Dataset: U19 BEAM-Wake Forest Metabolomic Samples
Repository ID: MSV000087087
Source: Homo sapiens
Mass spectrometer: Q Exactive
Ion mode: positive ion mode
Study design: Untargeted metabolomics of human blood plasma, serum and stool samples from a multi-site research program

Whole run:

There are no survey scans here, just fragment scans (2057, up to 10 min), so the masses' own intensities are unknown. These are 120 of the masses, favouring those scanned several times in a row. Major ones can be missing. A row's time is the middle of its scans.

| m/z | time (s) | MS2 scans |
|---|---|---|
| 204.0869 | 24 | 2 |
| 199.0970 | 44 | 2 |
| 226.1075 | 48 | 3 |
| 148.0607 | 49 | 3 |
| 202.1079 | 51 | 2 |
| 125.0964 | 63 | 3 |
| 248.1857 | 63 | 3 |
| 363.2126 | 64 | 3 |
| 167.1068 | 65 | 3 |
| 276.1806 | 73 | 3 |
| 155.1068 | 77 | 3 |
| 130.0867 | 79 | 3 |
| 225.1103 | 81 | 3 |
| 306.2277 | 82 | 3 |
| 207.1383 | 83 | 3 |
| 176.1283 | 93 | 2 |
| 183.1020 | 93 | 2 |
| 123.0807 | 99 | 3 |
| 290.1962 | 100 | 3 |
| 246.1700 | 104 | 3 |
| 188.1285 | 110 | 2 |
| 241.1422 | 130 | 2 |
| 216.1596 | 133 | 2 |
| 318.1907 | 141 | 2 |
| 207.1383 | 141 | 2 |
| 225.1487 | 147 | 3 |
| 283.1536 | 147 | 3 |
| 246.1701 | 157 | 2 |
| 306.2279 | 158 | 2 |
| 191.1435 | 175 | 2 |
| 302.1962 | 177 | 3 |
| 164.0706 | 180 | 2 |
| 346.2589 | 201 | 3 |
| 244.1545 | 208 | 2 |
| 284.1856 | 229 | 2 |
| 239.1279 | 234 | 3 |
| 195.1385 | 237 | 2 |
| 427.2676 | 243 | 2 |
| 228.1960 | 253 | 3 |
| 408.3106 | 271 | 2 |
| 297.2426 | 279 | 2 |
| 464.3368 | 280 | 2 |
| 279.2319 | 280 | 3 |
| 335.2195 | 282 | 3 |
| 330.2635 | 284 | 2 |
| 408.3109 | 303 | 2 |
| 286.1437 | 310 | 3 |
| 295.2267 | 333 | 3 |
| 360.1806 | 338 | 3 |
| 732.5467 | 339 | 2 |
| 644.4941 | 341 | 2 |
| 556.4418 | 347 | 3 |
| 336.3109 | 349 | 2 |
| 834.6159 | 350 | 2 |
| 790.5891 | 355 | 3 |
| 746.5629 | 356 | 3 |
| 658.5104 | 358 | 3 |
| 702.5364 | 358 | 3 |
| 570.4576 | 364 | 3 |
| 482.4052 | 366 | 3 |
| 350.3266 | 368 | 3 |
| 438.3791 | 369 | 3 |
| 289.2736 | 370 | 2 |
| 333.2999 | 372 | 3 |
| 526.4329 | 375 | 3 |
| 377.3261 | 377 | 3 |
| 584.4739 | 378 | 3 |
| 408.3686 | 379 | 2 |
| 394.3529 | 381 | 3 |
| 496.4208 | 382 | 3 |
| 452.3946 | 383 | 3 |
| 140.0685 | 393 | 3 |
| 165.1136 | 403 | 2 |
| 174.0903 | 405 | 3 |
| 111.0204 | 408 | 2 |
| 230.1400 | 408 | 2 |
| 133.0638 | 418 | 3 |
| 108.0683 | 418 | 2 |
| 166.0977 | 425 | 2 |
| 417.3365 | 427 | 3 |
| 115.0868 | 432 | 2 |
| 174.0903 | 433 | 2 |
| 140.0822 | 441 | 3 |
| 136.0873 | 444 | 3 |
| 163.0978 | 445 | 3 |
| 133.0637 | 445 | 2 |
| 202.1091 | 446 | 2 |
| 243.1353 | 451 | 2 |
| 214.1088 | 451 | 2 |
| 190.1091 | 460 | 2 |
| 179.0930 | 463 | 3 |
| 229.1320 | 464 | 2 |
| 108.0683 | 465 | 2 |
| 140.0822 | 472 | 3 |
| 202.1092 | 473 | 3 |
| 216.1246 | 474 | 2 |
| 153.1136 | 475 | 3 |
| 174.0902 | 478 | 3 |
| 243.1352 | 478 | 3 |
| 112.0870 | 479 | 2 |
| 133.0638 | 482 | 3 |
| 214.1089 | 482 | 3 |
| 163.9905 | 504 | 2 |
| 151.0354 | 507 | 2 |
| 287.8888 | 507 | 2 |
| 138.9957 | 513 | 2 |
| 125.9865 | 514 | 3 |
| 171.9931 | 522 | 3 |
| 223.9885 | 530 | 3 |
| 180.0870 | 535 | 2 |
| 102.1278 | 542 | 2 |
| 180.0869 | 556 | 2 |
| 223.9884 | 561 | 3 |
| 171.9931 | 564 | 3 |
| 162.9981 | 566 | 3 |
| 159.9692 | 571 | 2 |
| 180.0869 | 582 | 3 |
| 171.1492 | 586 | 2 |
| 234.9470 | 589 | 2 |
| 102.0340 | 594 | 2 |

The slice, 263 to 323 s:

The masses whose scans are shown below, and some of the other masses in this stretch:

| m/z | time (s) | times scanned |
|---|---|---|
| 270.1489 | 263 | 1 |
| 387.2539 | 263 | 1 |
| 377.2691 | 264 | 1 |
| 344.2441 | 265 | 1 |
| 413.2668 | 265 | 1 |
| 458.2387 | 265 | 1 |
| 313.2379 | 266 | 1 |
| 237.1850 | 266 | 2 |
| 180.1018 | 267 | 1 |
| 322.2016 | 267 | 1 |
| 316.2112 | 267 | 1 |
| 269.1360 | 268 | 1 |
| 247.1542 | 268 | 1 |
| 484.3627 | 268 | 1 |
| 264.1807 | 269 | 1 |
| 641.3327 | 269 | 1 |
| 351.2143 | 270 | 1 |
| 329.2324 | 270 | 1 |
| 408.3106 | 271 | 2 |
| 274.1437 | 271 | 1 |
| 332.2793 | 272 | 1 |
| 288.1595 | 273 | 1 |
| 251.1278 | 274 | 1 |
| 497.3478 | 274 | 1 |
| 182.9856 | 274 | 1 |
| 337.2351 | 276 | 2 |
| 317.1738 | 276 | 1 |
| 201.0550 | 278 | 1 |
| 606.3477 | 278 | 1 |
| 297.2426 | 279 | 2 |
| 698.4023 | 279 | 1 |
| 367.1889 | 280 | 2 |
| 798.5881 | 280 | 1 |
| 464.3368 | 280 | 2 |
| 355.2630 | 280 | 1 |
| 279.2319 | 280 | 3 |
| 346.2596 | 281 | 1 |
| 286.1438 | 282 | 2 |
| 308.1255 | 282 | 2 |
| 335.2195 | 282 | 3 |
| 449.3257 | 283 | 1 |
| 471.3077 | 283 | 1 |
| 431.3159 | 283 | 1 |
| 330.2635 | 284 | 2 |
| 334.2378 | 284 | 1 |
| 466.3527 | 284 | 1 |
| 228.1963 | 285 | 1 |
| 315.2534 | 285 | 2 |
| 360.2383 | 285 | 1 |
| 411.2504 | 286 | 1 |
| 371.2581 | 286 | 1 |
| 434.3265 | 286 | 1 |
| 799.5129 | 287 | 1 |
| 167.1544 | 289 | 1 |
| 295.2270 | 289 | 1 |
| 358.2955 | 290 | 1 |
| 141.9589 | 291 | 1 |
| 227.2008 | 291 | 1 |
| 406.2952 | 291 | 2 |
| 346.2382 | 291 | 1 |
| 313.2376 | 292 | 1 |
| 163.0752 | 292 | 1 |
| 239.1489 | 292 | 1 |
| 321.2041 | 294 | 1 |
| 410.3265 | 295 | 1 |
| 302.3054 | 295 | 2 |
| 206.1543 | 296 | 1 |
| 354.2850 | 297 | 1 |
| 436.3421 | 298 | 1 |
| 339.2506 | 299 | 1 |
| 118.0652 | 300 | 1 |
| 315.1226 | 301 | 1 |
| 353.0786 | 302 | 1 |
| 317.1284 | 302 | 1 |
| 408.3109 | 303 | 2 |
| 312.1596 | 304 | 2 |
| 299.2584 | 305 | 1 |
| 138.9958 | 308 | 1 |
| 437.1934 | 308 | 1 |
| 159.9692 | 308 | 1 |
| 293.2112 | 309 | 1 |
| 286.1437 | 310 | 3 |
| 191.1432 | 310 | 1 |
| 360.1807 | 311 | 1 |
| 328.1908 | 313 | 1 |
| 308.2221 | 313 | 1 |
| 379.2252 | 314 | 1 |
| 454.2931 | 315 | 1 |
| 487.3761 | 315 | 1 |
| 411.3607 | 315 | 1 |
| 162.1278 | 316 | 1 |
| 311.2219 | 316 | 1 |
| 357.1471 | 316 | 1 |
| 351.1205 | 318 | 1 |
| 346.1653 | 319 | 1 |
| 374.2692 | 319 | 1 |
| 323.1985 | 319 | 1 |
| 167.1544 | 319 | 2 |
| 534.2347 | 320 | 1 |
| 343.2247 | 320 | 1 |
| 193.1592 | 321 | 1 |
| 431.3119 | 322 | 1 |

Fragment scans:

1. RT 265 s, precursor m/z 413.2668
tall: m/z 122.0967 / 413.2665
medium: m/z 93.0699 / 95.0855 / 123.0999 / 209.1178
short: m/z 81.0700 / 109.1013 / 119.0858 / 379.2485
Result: Tentative composition C24H38NaO4+. This scan alone may not settle the call.

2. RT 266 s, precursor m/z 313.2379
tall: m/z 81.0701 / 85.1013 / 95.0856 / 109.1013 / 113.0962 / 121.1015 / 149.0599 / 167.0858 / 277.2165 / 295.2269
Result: The ion is C18H33O4+.
Annotated peaks: m/z 295.2269 C18H31O3+ (loss of H2O) | m/z 277.2165 C18H29O2+ (loss of 2 H2O) | m/z 149.0599 C9H9O2+ | m/z 121.1015 C9H13+ | m/z 113.0962 C7H13O+ | m/z 109.1013 C8H13+ | m/z 95.0856 C7H11+ | m/z 85.1013 C6H13+ | m/z 81.0701 C6H9+

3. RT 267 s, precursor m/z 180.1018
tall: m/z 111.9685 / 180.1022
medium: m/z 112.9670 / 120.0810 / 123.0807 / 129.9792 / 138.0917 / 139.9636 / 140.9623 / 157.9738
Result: C10H14NO2+; most likely C10H13NO2 as [M+H]+. No structure assigned.

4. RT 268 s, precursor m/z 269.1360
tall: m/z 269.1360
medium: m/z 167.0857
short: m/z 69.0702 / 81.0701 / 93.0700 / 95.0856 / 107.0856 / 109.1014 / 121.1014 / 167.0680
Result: Tentative composition C12H22NaO5+.

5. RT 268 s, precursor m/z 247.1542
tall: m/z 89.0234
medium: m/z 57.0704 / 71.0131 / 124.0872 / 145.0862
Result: [M+H]+ of C12H22O5; best candidate, uncertain: dibutyl (s)-malate, CCCCOC(=O)CC(O)C(=O)OCCCC. Class: Hydroxy acids and derivatives.
Possible structures for C12H22O5 [M+H]+ (probability): dibutyl (s)-malate, CCCCOC(=O)CC(O)C(=O)OCCCC 0.67 | not listed 0.33
Annotated peaks: m/z 145.0862 C7H13O3+ | m/z 89.0234 C3H5O3+ | m/z 71.0131 C3H3O2+ | m/z 57.0704 C4H9+

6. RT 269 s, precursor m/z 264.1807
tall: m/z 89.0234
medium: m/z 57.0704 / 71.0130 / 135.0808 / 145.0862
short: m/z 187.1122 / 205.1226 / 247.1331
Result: Comes out with scan 5, and together they fit one molecule, C12H22O5, as [M+H]+ there and [M+NH4]+ here. Likely dibutyl (s)-malate, CCCCOC(=O)CC(O)C(=O)OCCCC (C12H22O5, [M+NH4]+).
Possible structures for C12H22O5 [M+NH4]+ (probability): dibutyl (s)-malate, CCCCOC(=O)CC(O)C(=O)OCCCC 0.70 | not listed 0.30
Annotated peaks: m/z 145.0862 C7H13O3+ | m/z 135.0808 C9H11O+ | m/z 89.0234 C3H5O3+ | m/z 71.0130 C3H3O2+ | m/z 57.0704 C4H9+ (*CCCC)

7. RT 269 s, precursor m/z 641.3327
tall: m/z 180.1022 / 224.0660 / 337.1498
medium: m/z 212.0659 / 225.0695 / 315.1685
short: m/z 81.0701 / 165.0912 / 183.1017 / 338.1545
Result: Tentative composition C36H49O10+. This ion alone may not settle the call.

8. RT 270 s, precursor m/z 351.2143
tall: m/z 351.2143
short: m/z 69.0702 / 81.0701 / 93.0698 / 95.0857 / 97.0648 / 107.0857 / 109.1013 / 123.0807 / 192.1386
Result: Tentative composition C18H32NaO5+. This ion alone may not settle the call.
Annotated peaks: m/z 351.2143 precursor | m/z 123.0807 C8H11O+ | m/z 109.1013 C8H13+ | m/z 107.0857 C8H11+ | m/z 97.0648 C6H9O+ | m/z 95.0857 C7H11+ | m/z 93.0698 C7H9+ | m/z 81.0701 C6H9+ | m/z 69.0702 C5H9+

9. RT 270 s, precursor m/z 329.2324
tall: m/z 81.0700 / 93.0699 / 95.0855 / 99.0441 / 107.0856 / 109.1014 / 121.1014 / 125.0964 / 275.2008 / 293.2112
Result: Neutral losses: 2 H2O to 293.2112, 3 H2O to 275.2008. Fragments with one fitting formula: 125.0964 C8H13O+, 121.1014 C9H13+, 109.1014 C8H13+, 107.0856 C8H11+, 99.0441 C5H7O2+, 95.0855 C7H11+, 93.0699 C7H9+, 81.0700 C6H9+.

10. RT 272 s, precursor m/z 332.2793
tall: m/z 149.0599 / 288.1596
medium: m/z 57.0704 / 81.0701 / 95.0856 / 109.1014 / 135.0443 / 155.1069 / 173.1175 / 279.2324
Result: C18H38NO4+; most likely C18H34O4 as [M+NH4]+. No structure assigned.
Annotated peaks: m/z 279.2324 C18H31O2+ (loss of 2 H2O + NH3) | m/z 173.1175 C9H17O3+ | m/z 155.1069 C9H15O2+ | m/z 109.1014 C8H13+ | m/z 95.0856 C7H11+ | m/z 81.0701 C6H9+ | m/z 57.0704 C4H9+

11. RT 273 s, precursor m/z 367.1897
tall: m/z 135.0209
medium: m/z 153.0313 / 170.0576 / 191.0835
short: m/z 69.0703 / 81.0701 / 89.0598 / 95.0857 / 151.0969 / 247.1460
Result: Fragments with one fitting formula: 151.0969 C6H15O4+, 95.0857 C7H11+, 89.0598 C4H9O2+, 81.0701 C6H9+, 69.0703 C5H9+.

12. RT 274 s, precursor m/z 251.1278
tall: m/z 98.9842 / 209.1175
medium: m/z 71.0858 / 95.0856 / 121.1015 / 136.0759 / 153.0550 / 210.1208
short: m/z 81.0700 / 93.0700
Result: C14H19O4+; most likely C14H18O4 as [M+H]+. No structure assigned. Much of the strong signal is not assigned to this ion.

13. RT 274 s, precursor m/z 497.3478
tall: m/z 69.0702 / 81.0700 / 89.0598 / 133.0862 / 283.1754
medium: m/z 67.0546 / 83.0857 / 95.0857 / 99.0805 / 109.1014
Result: Tentative composition C28H49O7+. This ion alone may not settle the call.
Annotated peaks: m/z 283.1754 C12H27O7+ | m/z 109.1014 C8H13+ | m/z 99.0805 C6H11O+ | m/z 95.0857 C7H11+ | m/z 83.0857 C6H11+ | m/z 81.0700 C6H9+ | m/z 69.0702 C5H9+ | m/z 67.0546 C5H7+

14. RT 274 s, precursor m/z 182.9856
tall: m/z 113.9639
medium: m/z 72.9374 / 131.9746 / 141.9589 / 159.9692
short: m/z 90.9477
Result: Likely inorganic or metal-containing ion.

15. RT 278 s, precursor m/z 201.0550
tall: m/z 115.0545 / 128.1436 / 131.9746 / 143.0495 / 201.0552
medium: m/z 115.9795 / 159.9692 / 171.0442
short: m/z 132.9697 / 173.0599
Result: The ion is C12H9O3+.

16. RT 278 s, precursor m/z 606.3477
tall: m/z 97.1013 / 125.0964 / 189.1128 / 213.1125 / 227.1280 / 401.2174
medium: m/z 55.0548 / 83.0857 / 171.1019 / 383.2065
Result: Tentative composition C29H52NO12+.
Annotated peaks: m/z 401.2174 C20H33O8+ | m/z 383.2065 C20H31O7+ | m/z 227.1280 C12H19O4+ | m/z 213.1125 C11H17O4+ | m/z 189.1128 C9H17O4+ | m/z 171.1019 C9H15O3+ | m/z 125.0964 C8H13O+ | m/z 97.1013 C7H13+ | m/z 83.0857 C6H11+ | m/z 55.0548 C4H7+

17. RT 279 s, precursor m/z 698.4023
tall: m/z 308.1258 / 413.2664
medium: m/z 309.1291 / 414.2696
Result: Ranked ion formulas (unconfirmed): C36H61NO10P+, score 0.27.

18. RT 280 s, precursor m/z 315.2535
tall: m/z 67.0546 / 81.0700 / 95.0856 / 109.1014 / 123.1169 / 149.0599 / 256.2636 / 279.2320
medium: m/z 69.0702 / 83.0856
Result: C18H35O4+; most likely C18H34O4 as [M+H]+. No structure assigned. Class: Fatty Acyls.
Annotated peaks: m/z 279.2320 C18H31O2+ (loss of 2 H2O) | m/z 123.1169 C9H15+ | m/z 109.1014 C8H13+ | m/z 95.0856 C7H11+ | m/z 83.0856 C6H11+ | m/z 81.0700 C6H9+ | m/z 69.0702 C5H9+ | m/z 67.0546 C5H7+

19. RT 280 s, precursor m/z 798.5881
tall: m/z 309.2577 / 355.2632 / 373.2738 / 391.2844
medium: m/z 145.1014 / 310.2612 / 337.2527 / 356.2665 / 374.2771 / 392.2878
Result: [2M+NH4]+ of C24H38O4; probably 12-Ketolithocholic acid, CC(CCC(=O)O)C1CCC2C3CCC4CC(O)CCC4(C)C3CC(=O)C12C or a near isomer. Class: Steroids and steroid derivatives. This ion alone may not settle the call.
Annotated peaks: m/z 391.2844 C24H39O4+ | m/z 373.2738 C24H37O3+ | m/z 355.2632 C24H35O2+ | m/z 337.2527 C24H33O+ | m/z 309.2577 C23H33+ | m/z 145.1014 C11H13+

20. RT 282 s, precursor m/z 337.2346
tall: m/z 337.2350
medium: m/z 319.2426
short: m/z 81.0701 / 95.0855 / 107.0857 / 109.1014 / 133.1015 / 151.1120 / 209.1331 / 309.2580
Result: Appears at about the same time as scan 10, and together they fit one molecule, C18H34O4, as [M+NH4]+ there and [M+Na]+ here. That would make the ion C18H34NaO4+.
Annotated peaks: m/z 337.2350 precursor | m/z 151.1120 C10H15O+ | m/z 133.1015 C10H13+ | m/z 109.1014 C8H13+ | m/z 107.0857 C8H11+ | m/z 95.0855 C7H11+ | m/z 81.0701 C6H9+

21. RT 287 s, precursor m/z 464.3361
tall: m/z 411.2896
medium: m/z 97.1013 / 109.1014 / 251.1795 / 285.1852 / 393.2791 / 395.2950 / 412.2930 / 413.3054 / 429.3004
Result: C27H46NO5+; most likely C27H42O5 as [M+NH4]+. No structure assigned. Class: Steroids and steroid derivatives.
Annotated peaks: m/z 429.3004 C27H41O4+ (loss of H2O + NH3) | m/z 411.2896 C27H39O3+ (loss of 2 H2O + NH3) | m/z 393.2791 C27H37O2+ | m/z 251.1795 C19H23+ | m/z 109.1014 C8H13+ | m/z 97.1013 C7H13+

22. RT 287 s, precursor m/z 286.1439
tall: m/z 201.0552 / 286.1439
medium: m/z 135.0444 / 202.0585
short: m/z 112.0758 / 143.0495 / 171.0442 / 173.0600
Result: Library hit: Piperine; C17H19NO3; [M+H]+; O=C(C=CC=Cc1ccc2c(c1)OCO2)N1CCCCC1. Belongs to Alkaloids and derivatives.
Annotated peaks: m/z 286.1439 precursor | m/z 201.0552 C12H9O3+ (*C(=O)C=CC=Cc1ccc2c(c1)OCO2) | m/z 173.0600 C11H9O2+ (*C=CC=Cc1ccc2c(c1)OCO2) | m/z 171.0442 C11H7O2+ | m/z 143.0495 C10H7O+ | m/z 135.0444 C8H7O2+ | m/z 112.0758 C6H10NO+ (*C(=O)N1CCCCC1)

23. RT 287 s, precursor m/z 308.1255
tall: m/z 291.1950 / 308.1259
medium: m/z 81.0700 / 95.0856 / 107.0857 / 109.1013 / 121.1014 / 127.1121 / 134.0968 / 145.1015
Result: Comes out with scan 22, and the two masses fit one molecule, C17H19NO3, as [M+H]+ there and [M+Na]+ here. The ion is then C17H19NNaO3+.
Annotated peaks: m/z 308.1259 precursor | m/z 145.1015 C11H13+ | m/z 134.0968 C9H12N+ | m/z 127.1121 C8H15O+ | m/z 121.1014 C9H13+ | m/z 109.1013 C8H13+ | m/z 107.0857 C8H11+ | m/z 95.0856 C7H11+ | m/z 81.0700 C6H9+

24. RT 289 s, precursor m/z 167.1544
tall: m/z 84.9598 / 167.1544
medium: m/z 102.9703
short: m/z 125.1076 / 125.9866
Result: Tentative composition C10H19N2+. This spectrum alone may not be enough to confirm it. Much of the strong signal is not assigned to this ion.

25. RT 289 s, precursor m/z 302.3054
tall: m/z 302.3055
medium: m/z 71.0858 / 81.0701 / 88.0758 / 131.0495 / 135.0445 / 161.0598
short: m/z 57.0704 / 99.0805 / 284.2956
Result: The ion is C18H40NO2+.
Annotated peaks: m/z 302.3055 precursor | m/z 284.2956 C18H38NO+ (loss of H2O) | m/z 99.0805 C6H11O+ | m/z 81.0701 C6H9+ | m/z 71.0858 C5H11+ | m/z 57.0704 C4H9+

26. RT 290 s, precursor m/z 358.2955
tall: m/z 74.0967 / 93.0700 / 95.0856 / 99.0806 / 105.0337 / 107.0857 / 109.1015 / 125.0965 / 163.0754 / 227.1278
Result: Tentative composition C20H40NO4+.
Annotated peaks: m/z 163.0754 C10H11O2+ | m/z 125.0965 C8H13O+ | m/z 109.1015 C8H13+ | m/z 107.0857 C8H11+ | m/z 105.0337 C7H5O+ | m/z 99.0806 C6H11O+ | m/z 95.0856 C7H11+ | m/z 93.0700 C7H9+

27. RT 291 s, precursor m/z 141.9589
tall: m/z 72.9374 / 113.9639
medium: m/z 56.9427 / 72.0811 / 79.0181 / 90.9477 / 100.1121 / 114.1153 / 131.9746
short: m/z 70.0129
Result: Likely inorganic or metal-containing ion.

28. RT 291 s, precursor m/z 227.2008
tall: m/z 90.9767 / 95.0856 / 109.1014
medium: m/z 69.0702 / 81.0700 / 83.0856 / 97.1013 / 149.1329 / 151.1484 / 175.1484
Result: C14H27O2+; most likely C14H26O2 as [M+H]+. No structure assigned.
Annotated peaks: m/z 175.1484 C13H19+ | m/z 151.1484 C11H19+ (loss of C3H8O2) | m/z 149.1329 C11H17+ | m/z 109.1014 C8H13+ | m/z 97.1013 C7H13+ | m/z 95.0856 C7H11+ | m/z 83.0856 C6H11+ | m/z 81.0700 C6H9+ | m/z 69.0702 C5H9+

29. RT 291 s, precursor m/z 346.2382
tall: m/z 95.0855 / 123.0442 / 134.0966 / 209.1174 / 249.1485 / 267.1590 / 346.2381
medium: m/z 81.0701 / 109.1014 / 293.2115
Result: Tentative composition C21H32NO3+.
Annotated peaks: m/z 346.2381 precursor | m/z 293.2115 C18H29O3+ (loss of C3H3N) | m/z 249.1485 C15H21O3+ (loss of C6H11N) | m/z 209.1174 C12H17O3+ | m/z 134.0966 C9H12N+ | m/z 123.0442 C7H7O2+ | m/z 109.1014 C8H13+ | m/z 95.0855 C7H11+ | m/z 81.0701 C6H9+

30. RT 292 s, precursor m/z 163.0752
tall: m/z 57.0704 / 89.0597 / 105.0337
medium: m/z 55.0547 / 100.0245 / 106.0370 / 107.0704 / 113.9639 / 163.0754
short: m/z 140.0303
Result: C10H11O2+; most likely C10H10O2 as [M+H]+. No structure assigned. This scan alone may not settle the call.
Possible structures for C10H10O2 [M+H]+ (probability): Benzoylacetone, CC(=O)CC(=O)c1ccccc1 0.22 | Allyl benzoate, C=CCOC(=O)c1ccccc1 0.12 | 1-(7-methoxycyclohepta-1,3,4,6-tetraen-1-yl)ethanone, COC1=CC=C=CC=C1C(C)=O 0.04 | not listed 0.62
Annotated peaks: m/z 163.0754 precursor | m/z 105.0337 C7H5O+ (loss of C3H6O) | m/z 55.0547 C4H7+

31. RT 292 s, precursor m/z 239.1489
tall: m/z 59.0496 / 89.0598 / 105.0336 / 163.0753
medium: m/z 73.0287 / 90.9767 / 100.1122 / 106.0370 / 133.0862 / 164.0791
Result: Tentatively pentaethylene glycol, OCCOCCOCCOCCOCCO or a related isomer (C10H22O6, [M+H]+).
Possible structures for C10H22O6 [M+H]+ (probability): pentaethylene glycol, OCCOCCOCCOCCOCCO 0.41 | not listed 0.59
Annotated peaks: m/z 133.0862 C6H13O3+ | m/z 105.0336 C7H5O+ | m/z 89.0598 C4H9O2+ | m/z 73.0287 C3H5O2+ | m/z 59.0496 C3H7O+

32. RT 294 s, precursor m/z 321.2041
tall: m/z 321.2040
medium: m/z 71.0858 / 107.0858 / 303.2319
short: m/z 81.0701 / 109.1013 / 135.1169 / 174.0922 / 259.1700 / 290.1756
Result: C17H30NaO4+; most likely C17H30O4 as [M+Na]+. No structure assigned. This ion alone may not settle the call.
Annotated peaks: m/z 321.2040 precursor | m/z 135.1169 C10H15+ | m/z 109.1013 C8H13+ | m/z 107.0858 C8H11+ | m/z 81.0701 C6H9+ | m/z 71.0858 C5H11+

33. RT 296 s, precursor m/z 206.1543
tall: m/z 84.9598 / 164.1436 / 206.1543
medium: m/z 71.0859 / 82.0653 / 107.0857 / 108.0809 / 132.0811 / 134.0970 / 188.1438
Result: C13H20NO+; most likely C13H19NO as [M+H]+. No structure assigned.
Annotated peaks: m/z 206.1543 precursor | m/z 188.1438 C13H18N+ (loss of H2O) | m/z 164.1436 C11H18N+ (loss of C2H2O) | m/z 134.0970 C9H12N+ (loss of C4H8O) | m/z 132.0811 C9H10N+ (loss of C4H10O) | m/z 108.0809 C7H10N+ (loss of C6H10O) | m/z 107.0857 C8H11+ (loss of C5H9NO) | m/z 82.0653 C5H8N+ | m/z 71.0859 C5H11+

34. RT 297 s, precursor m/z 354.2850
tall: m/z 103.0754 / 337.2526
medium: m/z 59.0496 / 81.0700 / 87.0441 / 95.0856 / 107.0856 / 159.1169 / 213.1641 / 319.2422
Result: Tentative composition C17H40NO6+.
Possible structures for C17H36O6 [M+NH4]+ (probability): CCCCOCCOCCOCOCCOCCOCCCC 0.26 | CCCCCCOCCOCCOCCOCCOCCOC 0.03 | not listed 0.71
Annotated peaks: m/z 159.1169 C12H15+ | m/z 107.0856 C8H11+ | m/z 103.0754 C5H11O2+ | m/z 95.0856 C7H11+ | m/z 87.0441 C4H7O2+ | m/z 81.0700 C6H9+ | m/z 59.0496 C3H7O+

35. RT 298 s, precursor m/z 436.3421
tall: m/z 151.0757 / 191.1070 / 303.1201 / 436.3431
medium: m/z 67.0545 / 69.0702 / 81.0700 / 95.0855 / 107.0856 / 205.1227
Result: C26H46NO4+; most likely C26H42O4 as [M+NH4]+. No structure assigned.
Annotated peaks: m/z 436.3431 precursor | m/z 205.1227 C13H17O2+ | m/z 191.1070 C12H15O2+ | m/z 151.0757 C9H11O2+ | m/z 107.0856 C8H11+ | m/z 95.0855 C7H11+ | m/z 81.0700 C6H9+ | m/z 69.0702 C5H9+ | m/z 67.0545 C5H7+

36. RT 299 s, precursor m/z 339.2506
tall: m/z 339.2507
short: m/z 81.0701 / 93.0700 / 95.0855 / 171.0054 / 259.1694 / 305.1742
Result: Tentative composition C18H36NaO4+. This scan alone may not settle the call.

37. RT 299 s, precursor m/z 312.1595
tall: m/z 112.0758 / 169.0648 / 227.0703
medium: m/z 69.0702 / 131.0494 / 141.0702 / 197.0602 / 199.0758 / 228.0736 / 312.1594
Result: Likely Piperettine, O=C(C=CC=CC=Cc1ccc2c(c1)OCO2)N1CCCCC1 (C19H21NO3, [M+H]+). Class: Benzodioxoles.
Possible structures for C19H21NO3 [M+H]+ (probability): Piperettine, O=C(C=CC=CC=Cc1ccc2c(c1)OCO2)N1CCCCC1 0.72 | not listed 0.28
Annotated peaks: m/z 312.1594 precursor | m/z 227.0703 C14H11O3+ (*C(=O)C=CC=CC=Cc1ccc2c(c1)OCO2) | m/z 199.0758 C13H11O2+ (*C=CC=CC=Cc1ccc2c(c1)OCO2) | m/z 197.0602 C13H9O2+ | m/z 169.0648 C12H9O+ | m/z 141.0702 C11H9+ | m/z 131.0494 C9H7O+ | m/z 112.0758 C6H10NO+ (*C(=O)N1CCCCC1) | m/z 69.0702 C5H9+

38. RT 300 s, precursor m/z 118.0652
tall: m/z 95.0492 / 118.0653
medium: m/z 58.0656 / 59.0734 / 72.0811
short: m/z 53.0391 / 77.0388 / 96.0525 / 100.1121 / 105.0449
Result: The ion is C8H8N+.

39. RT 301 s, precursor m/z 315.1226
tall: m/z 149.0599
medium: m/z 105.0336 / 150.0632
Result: Likely Diethylene glycol dibenzoate, O=C(OCCOCCOC(=O)c1ccccc1)c1ccccc1 (C18H18O5, [M+H]+).
Possible structures for C18H18O5 [M+H]+ (probability): Diethylene glycol dibenzoate, O=C(OCCOCCOC(=O)c1ccccc1)c1ccccc1 0.84 | not listed 0.16
Annotated peaks: m/z 149.0599 C9H9O2+ (*CCOC(=O)c1ccccc1) | m/z 105.0336 C7H5O+ benzoyl

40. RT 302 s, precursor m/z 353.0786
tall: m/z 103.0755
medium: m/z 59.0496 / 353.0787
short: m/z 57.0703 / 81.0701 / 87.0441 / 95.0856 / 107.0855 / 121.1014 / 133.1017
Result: Appears at about the same time as scan 39, and together they fit one molecule, C18H18O5, as [M+H]+ there and [M+K]+ here. Without that clue: Fragments with one fitting formula: 133.1017 C10H13+, 121.1014 C9H13+, 107.0855 C8H11+, 103.0755 C5H11O2+, 95.0856 C7H11+, 87.0441 C4H7O2+, 81.0701 C6H9+, 59.0496 C3H7O+, 57.0703 C4H9+. Ranked ion formulas (unconfirmed): C17H18ClO6+, score 0.19.

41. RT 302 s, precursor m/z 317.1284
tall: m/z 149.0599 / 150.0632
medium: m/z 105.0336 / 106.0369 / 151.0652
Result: Ranked ion formulas (unconfirmed): C12H21N4O4S+, score 0.29.

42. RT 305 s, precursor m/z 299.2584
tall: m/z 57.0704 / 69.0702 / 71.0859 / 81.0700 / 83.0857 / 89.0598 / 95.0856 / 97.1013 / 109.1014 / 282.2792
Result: C18H35O3+; most likely C18H34O3 as [M+H]+. No structure assigned.
Possible structures for C18H34O3 [M+H]+ (probability): FA 18:1+1O, CCCCCCCCC1OC1CCCCCCCC(=O)O 0.06 | 10-Oxooctadecanoic acid, CCCCCCCCC(=O)CCCCCCCCC(=O)O 0.04 | not listed 0.90
Annotated peaks: m/z 109.1014 C8H13+ | m/z 97.1013 C7H13+ | m/z 95.0856 C7H11+ | m/z 83.0857 C6H11+ | m/z 81.0700 C6H9+ | m/z 71.0859 C5H11+ | m/z 69.0702 C5H9+ | m/z 57.0704 C4H9+

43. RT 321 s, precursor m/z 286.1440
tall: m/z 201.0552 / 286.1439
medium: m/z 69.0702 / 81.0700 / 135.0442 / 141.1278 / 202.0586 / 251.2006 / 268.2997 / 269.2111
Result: The ion is C17H20NO3+. Class: Benzodioxoles. This scan alone may not settle the call.
Annotated peaks: m/z 286.1439 precursor | m/z 201.0552 C12H9O3+ (loss of C5H11N) | m/z 135.0442 C8H7O2+ | m/z 81.0700 C6H9+ | m/z 69.0702 C5H9+

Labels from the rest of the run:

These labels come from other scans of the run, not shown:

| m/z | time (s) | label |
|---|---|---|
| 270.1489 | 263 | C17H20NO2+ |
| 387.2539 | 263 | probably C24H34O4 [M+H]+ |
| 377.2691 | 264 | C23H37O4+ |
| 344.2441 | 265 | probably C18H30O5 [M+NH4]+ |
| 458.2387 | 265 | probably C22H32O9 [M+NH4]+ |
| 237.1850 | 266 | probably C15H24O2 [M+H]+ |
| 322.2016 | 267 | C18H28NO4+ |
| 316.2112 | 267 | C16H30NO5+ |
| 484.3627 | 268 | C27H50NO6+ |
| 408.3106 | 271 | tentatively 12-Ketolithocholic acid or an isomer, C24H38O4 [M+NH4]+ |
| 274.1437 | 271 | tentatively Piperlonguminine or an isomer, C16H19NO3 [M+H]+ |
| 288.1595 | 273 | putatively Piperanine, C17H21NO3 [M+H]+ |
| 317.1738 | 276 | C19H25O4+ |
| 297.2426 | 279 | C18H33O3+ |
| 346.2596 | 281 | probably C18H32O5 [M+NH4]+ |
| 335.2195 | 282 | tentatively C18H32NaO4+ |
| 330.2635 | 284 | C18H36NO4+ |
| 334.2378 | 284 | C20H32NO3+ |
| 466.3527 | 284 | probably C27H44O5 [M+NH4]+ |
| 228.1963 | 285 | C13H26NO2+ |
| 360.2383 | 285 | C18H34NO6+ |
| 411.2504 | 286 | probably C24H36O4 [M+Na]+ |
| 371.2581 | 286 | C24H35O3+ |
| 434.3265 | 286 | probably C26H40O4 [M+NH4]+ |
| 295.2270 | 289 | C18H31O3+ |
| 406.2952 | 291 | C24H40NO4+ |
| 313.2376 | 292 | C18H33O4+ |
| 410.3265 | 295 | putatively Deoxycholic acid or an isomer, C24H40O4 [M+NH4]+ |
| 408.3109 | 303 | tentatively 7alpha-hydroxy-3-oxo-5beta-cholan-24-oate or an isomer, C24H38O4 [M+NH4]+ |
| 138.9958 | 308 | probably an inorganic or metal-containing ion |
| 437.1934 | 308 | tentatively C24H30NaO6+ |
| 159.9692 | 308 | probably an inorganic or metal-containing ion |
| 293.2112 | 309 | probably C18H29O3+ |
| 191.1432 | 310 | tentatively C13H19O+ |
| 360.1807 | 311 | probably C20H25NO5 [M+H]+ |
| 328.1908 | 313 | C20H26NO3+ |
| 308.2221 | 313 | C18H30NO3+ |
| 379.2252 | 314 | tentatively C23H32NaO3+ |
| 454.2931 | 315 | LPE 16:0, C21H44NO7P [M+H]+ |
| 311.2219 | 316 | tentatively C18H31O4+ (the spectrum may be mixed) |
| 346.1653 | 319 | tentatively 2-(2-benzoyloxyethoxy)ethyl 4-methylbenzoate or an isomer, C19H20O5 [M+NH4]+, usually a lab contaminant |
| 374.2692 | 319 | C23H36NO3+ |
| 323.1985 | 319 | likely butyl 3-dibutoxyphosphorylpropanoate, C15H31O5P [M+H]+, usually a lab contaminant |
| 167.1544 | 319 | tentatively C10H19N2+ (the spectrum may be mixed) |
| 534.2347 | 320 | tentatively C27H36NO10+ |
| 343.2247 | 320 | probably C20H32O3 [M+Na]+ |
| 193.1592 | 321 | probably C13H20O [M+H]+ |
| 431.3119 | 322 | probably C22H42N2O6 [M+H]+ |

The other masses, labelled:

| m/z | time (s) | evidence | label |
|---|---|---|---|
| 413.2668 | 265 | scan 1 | tentatively C24H38NaO4+ |
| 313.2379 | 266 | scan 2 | C18H33O4+ |
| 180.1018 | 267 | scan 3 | probably C10H13NO2 [M+H]+ |
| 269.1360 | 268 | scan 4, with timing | probably [M+Na]+ of the molecule that gives 264.1807 (likely dibutyl (s)-malate), usually a lab contaminant |
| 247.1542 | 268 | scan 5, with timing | probably [M+H]+ of the molecule that gives 264.1807 (likely dibutyl (s)-malate), usually a lab contaminant |
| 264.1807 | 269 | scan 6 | likely dibutyl (s)-malate, C12H22O5 [M+NH4]+, usually a lab contaminant |
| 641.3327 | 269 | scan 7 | tentatively C36H49O10+ |
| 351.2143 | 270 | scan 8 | tentatively C18H32NaO5+ |
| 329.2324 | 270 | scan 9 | no label |
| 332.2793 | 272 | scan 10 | probably C18H34O4 [M+NH4]+ |
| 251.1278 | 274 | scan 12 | probably C14H18O4 [M+H]+ (the spectrum may be mixed) |
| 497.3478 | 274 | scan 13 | tentatively C28H49O7+ |
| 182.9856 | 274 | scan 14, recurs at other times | probably an inorganic or metal-containing ion (perhaps background, or a peak's tail) |
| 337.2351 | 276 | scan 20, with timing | probably [M+Na]+ of the molecule that gives 332.2793 (C18H34O4) |
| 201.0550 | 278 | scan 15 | probably C12H9O3+ |
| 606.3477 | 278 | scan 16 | tentatively C29H52NO12+ |
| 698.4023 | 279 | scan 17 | no label |
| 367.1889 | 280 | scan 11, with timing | probably [M+K]+ of the molecule that gives 346.2596 (C18H32O5) |
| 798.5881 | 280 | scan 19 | likely 12-Ketolithocholic acid or an isomer, C24H38O4 [2M+NH4]+ |
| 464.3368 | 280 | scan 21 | probably C27H42O5 [M+NH4]+ |
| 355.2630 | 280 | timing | probably [M+H-2H2O]+ of the molecule that gives 798.5881 (likely 12-Ketolithocholic acid or an isomer) |
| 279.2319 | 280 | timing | probably [M+H-2H2O]+ of the molecule that gives 315.2534 (C18H34O4) |
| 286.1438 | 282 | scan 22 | putatively Piperine, C17H19NO3 [M+H]+ |
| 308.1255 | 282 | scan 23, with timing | probably [M+Na]+ of the molecule that gives 286.1438 (putatively Piperine) |
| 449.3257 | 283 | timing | probably [M+H]+ of the molecule that gives 466.3527 (C27H44O5) |
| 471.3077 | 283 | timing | probably [M+Na]+ of the molecule that gives 466.3527 (C27H44O5) |
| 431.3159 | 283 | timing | probably [M+H-H2O]+ of the molecule that gives 466.3527 (C27H44O5) |
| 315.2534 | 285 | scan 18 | probably C18H34O4 [M+H]+ |
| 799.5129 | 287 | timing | probably [2M+Na]+ of the molecule that gives 411.2504 (C24H36O4) |
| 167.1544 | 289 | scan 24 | tentatively C10H19N2+ (the spectrum may be mixed) |
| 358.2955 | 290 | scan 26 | tentatively C20H40NO4+ |
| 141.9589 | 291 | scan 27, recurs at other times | probably an inorganic or metal-containing ion (perhaps background, or a peak's tail) |
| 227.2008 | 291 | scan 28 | probably C14H26O2 [M+H]+ |
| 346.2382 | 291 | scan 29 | tentatively C21H32NO3+ |
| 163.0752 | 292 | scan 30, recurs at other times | probably C10H10O2 [M+H]+ (perhaps background, or a peak's tail) |
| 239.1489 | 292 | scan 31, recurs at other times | tentatively pentaethylene glycol or an isomer, C10H22O6 [M+H]+, usually a lab contaminant (perhaps background, or a peak's tail) |
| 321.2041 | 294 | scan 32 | probably C17H30O4 [M+Na]+ |
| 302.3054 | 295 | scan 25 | C18H40NO2+ |
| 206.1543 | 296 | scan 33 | probably C13H19NO [M+H]+ |
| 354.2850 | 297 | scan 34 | tentatively C17H40NO6+ |
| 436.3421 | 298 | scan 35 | probably C26H42O4 [M+NH4]+ |
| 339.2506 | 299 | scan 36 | tentatively C18H36NaO4+ |
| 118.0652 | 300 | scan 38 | probably C8H8N+ |
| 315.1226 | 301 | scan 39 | likely Diethylene glycol dibenzoate, C18H18O5 [M+H]+, usually a lab contaminant |
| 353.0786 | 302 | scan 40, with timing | probably [M+K]+ of the molecule that gives 315.1226 (likely Diethylene glycol dibenzoate), usually a lab contaminant |
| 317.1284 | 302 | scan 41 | no label |
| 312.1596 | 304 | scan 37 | likely Piperettine, C19H21NO3 [M+H]+ |
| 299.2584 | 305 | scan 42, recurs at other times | probably C18H34O3 [M+H]+ (perhaps background, or a peak's tail) |
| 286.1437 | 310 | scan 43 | probably C17H20NO3+ |
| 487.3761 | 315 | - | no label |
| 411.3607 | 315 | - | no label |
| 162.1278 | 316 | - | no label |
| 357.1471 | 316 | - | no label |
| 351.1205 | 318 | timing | probably [M+Na]+ of the molecule that gives 346.1653 (tentatively 2-(2-benzoyloxyethoxy)ethyl 4-methylbenzoate or an isomer), usually a lab contaminant |

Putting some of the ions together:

- At 269 s, 3 masses probably come from one molecule, likely dibutyl (s)-malate (C12H22O5), usually a lab contaminant: 264.1807 [M+NH4]+, 247.1542 [M+H]+ and 269.1360 [M+Na]+.
- At 272 s, 2 masses probably come from one molecule, C18H34O4: 332.2793 [M+NH4]+ and 337.2351 [M+Na]+.
- At 280 s, 2 masses probably come from one molecule, likely 12-Ketolithocholic acid or an isomer (C24H38O4): 798.5881 [2M+NH4]+ and 355.2630 [M+H-2H2O]+.
- At 281 s, 2 masses probably come from one molecule, C18H32O5: 346.2596 [M+NH4]+ and 367.1889 [M+K]+.
- At 282 s, 2 masses probably come from one molecule, putatively Piperine (C17H19NO3): 286.1438 [M+H]+ and 308.1255 [M+Na]+.
- At 284 s, 4 masses probably come from one molecule, C27H44O5: 466.3527 [M+NH4]+, 449.3257 [M+H]+, 471.3077 [M+Na]+ and 431.3159 [M+H-H2O]+.
- At 285 s, 2 masses probably come from one molecule, C18H34O4: 315.2534 [M+H]+ and 279.2319 [M+H-2H2O]+.
- At 286 s, 2 masses probably come from one molecule, C24H36O4: 411.2504 [M+Na]+ and 799.5129 [2M+Na]+.
- At 301 s, 2 masses probably come from one molecule, likely Diethylene glycol dibenzoate (C18H18O5), usually a lab contaminant: 315.1226 [M+H]+ and 353.0786 [M+K]+.
- At 319 s, 2 masses probably come from one molecule, tentatively 2-(2-benzoyloxyethoxy)ethyl 4-methylbenzoate or an isomer (C19H20O5), usually a lab contaminant: 346.1653 [M+NH4]+ and 351.1205 [M+Na]+.